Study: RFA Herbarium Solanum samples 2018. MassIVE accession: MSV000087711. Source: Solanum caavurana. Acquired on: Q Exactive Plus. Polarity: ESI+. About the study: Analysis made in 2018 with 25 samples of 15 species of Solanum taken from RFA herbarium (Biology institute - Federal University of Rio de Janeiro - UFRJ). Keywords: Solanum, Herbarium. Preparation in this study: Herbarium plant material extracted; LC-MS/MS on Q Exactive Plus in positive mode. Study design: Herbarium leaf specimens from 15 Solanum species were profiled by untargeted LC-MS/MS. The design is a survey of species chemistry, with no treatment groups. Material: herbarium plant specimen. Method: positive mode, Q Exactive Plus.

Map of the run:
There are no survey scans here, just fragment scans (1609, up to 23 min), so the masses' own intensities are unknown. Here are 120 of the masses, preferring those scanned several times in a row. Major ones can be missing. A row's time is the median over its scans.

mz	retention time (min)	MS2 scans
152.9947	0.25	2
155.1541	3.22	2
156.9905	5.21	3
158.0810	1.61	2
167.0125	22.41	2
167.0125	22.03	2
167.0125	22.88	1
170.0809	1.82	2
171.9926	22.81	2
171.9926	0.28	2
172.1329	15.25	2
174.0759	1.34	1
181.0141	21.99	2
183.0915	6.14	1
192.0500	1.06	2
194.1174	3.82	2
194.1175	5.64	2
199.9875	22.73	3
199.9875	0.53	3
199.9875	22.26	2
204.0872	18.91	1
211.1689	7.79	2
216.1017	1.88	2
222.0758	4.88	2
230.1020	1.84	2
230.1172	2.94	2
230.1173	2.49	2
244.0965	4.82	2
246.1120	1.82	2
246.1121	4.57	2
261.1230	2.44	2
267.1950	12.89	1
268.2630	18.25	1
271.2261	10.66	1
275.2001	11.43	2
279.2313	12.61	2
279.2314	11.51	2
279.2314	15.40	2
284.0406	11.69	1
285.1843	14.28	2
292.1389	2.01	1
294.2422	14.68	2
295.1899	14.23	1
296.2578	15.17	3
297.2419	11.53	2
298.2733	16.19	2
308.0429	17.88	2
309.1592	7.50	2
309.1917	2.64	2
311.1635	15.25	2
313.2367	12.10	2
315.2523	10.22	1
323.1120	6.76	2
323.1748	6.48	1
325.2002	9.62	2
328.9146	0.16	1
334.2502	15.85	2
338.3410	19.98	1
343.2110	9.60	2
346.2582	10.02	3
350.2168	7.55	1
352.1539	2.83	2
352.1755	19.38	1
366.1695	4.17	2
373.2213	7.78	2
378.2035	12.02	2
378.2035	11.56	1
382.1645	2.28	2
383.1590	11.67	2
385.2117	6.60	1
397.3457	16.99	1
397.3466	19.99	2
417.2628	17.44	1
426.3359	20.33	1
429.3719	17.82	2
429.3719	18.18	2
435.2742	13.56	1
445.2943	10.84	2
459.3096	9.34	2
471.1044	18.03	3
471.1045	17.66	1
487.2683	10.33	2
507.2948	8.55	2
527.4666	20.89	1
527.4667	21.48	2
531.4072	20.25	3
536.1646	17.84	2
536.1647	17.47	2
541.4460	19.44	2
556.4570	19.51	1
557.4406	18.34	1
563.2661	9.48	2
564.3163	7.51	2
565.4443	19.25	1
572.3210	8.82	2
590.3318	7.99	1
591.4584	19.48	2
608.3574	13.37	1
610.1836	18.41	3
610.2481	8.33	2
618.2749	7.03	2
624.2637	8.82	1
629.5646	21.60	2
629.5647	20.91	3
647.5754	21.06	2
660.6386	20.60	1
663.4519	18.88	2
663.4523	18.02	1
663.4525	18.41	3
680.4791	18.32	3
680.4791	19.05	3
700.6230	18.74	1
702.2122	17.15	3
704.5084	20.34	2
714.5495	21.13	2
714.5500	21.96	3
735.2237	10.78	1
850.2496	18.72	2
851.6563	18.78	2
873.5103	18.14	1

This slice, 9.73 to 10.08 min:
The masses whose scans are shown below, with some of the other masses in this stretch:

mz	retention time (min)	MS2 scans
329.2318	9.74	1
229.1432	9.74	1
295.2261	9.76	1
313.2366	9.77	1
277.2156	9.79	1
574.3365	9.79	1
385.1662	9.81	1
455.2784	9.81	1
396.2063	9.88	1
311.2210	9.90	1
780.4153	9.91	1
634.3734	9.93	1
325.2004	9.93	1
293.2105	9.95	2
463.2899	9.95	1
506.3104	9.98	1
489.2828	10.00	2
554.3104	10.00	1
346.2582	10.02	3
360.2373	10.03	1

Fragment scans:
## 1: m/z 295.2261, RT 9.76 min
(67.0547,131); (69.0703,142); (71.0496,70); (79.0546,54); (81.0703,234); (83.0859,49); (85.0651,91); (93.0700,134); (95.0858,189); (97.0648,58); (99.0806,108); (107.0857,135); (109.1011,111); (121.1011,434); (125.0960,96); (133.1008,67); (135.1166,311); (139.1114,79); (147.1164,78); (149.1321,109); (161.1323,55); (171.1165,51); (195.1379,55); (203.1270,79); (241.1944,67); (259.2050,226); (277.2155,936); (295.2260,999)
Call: Ion formula C18H31O3+; adduct and structure open. (p = 1.00)

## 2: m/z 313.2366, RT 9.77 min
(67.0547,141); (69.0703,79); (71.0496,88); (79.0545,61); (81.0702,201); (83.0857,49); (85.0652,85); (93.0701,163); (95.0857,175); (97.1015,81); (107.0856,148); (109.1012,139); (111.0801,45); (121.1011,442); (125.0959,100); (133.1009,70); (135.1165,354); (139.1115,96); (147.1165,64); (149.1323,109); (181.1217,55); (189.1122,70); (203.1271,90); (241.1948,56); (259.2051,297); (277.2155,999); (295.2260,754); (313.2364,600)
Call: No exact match. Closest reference: FA 18:2;O3 ([M+H-H2O]+ 311.2217), shifted by +2.0157 (+H2). Ion formula C18H33O4+. Suggests two more hydrogens (a reduced form). The formula is firmer than the structure.

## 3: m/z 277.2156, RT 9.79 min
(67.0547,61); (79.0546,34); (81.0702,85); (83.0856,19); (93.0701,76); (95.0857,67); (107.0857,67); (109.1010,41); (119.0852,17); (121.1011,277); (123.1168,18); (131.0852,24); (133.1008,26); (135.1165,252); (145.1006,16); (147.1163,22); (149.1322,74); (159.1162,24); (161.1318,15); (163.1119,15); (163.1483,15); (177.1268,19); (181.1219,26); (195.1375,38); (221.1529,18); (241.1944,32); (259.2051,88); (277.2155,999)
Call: Ion formula C18H29O2+; adduct and structure open. (p = 1.00) Class: Fatty Acyls.

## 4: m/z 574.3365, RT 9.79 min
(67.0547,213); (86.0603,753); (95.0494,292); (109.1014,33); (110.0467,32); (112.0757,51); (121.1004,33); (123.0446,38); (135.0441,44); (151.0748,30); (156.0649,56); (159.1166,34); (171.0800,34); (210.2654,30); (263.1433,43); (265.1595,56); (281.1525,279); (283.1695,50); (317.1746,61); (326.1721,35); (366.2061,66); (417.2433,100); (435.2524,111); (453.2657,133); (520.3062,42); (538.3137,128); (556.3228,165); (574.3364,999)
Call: Best ion formula, uncertain: C32H48NO8+. (p = 0.55)

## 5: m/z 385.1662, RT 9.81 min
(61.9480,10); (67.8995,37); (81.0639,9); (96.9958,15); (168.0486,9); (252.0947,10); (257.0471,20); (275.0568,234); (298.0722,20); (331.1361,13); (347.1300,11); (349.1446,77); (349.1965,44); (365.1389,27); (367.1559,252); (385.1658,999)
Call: Formula C20H21FN4O3 ([M+H]+), rings plus double bonds: 12. No structure assigned.

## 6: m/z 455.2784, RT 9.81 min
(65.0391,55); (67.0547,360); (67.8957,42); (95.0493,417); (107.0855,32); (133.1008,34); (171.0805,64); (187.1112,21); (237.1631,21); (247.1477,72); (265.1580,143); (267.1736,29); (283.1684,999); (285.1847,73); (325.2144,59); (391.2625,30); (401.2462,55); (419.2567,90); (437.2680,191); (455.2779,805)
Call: C28H39O5+; most likely C28H38O5 as [M+H]+. No structure assigned. (p = 0.94)

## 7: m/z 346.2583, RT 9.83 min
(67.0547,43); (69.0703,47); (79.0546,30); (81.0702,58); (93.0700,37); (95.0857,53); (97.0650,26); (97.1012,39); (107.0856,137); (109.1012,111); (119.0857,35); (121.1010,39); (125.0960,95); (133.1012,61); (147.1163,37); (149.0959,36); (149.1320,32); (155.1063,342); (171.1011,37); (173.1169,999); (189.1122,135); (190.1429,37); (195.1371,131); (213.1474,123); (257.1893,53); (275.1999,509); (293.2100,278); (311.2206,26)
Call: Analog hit: FA 18:1;O3 | [M+NH4]+ | delta -2.0157 | -H2. That gives C18H32O5 ([M+NH4]+). The scaffold is a hypothesis.

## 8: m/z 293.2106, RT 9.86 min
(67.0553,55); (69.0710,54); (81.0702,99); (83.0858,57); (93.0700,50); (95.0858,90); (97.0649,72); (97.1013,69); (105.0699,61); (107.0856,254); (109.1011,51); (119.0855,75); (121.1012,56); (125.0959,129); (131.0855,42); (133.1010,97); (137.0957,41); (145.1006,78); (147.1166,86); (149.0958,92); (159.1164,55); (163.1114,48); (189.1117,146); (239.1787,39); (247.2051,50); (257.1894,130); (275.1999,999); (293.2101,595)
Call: Ion formula C18H29O3+; adduct and structure open. (p = 0.99)

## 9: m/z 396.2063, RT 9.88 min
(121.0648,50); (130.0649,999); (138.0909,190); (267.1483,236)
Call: C26H26N3O+; most likely C26H25N3O as [M+H]+. No structure assigned. (p = 0.96)

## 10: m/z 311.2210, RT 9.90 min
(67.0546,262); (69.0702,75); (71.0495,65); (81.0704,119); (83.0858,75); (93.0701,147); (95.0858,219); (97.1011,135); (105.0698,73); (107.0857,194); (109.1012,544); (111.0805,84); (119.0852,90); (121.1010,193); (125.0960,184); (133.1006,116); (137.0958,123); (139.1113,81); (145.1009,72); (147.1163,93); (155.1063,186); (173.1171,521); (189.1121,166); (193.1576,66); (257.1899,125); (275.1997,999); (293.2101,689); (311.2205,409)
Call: Ion formula C18H31O4+; adduct and structure open. (p = 1.00)

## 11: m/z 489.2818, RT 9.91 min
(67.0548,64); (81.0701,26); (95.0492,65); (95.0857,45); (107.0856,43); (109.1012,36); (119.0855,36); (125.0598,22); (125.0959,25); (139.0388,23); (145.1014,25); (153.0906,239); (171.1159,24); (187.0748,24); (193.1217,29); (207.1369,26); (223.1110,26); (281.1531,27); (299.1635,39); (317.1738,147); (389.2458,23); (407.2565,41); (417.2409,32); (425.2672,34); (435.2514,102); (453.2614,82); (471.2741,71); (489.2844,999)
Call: Mass differences fit 2 H2O to 453.2614, 3 H2O to 435.2514, CH2O2 + H2O to 425.2672. Low-mass fragments fit 119.0855 C9H11+, 109.1012 C8H13+, 107.0856 C8H11+, 95.0857 C7H11+, 95.0492 C6H7O+. Formula: undetermined. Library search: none.

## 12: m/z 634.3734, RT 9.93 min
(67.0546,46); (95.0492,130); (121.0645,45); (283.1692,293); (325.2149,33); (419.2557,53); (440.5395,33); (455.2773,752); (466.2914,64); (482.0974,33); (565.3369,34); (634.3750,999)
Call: Low-mass fragments fit 121.0645 C8H9O+, 95.0492 C6H7O+. Formula: undetermined. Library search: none.

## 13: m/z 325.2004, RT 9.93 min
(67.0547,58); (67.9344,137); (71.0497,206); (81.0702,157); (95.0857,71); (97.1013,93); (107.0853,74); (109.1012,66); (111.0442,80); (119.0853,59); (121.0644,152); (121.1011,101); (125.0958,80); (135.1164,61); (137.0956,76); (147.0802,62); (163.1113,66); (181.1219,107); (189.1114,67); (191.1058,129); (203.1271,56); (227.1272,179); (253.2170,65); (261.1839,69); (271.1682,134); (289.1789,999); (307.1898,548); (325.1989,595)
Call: C18H29O5+; most likely C18H28O5 as [M+H]+. No structure assigned. (p = 0.73)

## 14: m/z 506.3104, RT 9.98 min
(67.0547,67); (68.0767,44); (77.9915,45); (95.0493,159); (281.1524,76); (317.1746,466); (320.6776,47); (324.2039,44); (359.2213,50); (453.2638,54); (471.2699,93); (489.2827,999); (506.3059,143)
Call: Best ion formula, uncertain: C28H44NO7+. (p = 0.79)

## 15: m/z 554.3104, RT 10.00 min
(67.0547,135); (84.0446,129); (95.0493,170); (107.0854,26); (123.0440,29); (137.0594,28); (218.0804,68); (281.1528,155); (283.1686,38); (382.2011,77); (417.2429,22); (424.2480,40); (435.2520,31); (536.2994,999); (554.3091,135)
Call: Best ion formula, uncertain: C32H44NO7+. (p = 0.83)

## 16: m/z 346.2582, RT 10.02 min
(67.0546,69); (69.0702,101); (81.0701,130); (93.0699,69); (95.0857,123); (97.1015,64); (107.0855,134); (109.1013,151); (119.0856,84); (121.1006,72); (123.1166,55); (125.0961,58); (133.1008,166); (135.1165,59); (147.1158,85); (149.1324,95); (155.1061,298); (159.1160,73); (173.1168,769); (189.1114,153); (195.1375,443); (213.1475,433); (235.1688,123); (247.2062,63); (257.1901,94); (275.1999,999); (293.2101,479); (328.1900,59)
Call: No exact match. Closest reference: FA 18:1;O3 ([M+NH4]+ 348.2744), shifted by -2.0157 (-H2). So [M+NH4]+ of C18H32O5. The formula is firmer than the structure.

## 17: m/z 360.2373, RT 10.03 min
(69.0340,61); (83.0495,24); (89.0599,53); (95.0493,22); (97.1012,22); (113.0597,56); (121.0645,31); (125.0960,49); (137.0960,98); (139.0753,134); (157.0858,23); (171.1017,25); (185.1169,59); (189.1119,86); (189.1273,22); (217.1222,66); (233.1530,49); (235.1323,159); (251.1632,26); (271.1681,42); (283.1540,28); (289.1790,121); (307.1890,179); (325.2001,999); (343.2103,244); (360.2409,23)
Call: C18H34NO6+; most likely C18H30O6 as [M+NH4]+. No structure assigned. (p = 0.98)

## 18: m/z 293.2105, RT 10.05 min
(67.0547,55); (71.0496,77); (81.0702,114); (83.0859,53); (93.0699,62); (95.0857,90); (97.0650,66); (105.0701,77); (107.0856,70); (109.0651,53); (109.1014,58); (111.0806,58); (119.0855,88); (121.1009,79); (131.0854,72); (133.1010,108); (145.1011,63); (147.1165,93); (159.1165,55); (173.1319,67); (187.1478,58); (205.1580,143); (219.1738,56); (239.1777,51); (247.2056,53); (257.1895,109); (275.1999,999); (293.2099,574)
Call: Ion formula C18H29O3+; adduct and structure open. (p = 0.99)

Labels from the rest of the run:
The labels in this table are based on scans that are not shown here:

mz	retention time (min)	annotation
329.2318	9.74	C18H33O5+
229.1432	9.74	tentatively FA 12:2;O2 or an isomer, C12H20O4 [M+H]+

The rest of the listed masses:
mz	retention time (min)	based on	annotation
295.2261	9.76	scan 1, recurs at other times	C18H31O3+ (perhaps background, or a peak's tail)
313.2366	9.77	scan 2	C18H33O4+
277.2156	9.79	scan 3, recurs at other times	C18H29O2+ (perhaps background, or a peak's tail)
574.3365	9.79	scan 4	tentatively C32H48NO8+
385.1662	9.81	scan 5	probably C20H21FN4O3 [M+H]+
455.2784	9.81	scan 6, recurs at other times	probably C28H38O5 [M+H]+ (perhaps background, or a peak's tail)
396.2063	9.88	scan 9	probably C26H25N3O [M+H]+
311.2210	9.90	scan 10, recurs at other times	C18H31O4+ (perhaps background, or a peak's tail)
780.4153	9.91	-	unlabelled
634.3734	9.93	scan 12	unlabelled
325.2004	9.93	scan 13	probably C18H28O5 [M+H]+
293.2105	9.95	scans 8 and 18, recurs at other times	C18H29O3+ (perhaps background, or a peak's tail)
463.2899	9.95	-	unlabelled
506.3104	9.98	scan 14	tentatively C28H44NO7+
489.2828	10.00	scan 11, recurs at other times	unlabelled (perhaps background, or a peak's tail)
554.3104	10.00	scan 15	tentatively C32H44NO7+
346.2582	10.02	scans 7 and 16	probably C18H32O5 [M+NH4]+
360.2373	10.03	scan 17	probably C18H30O6 [M+NH4]+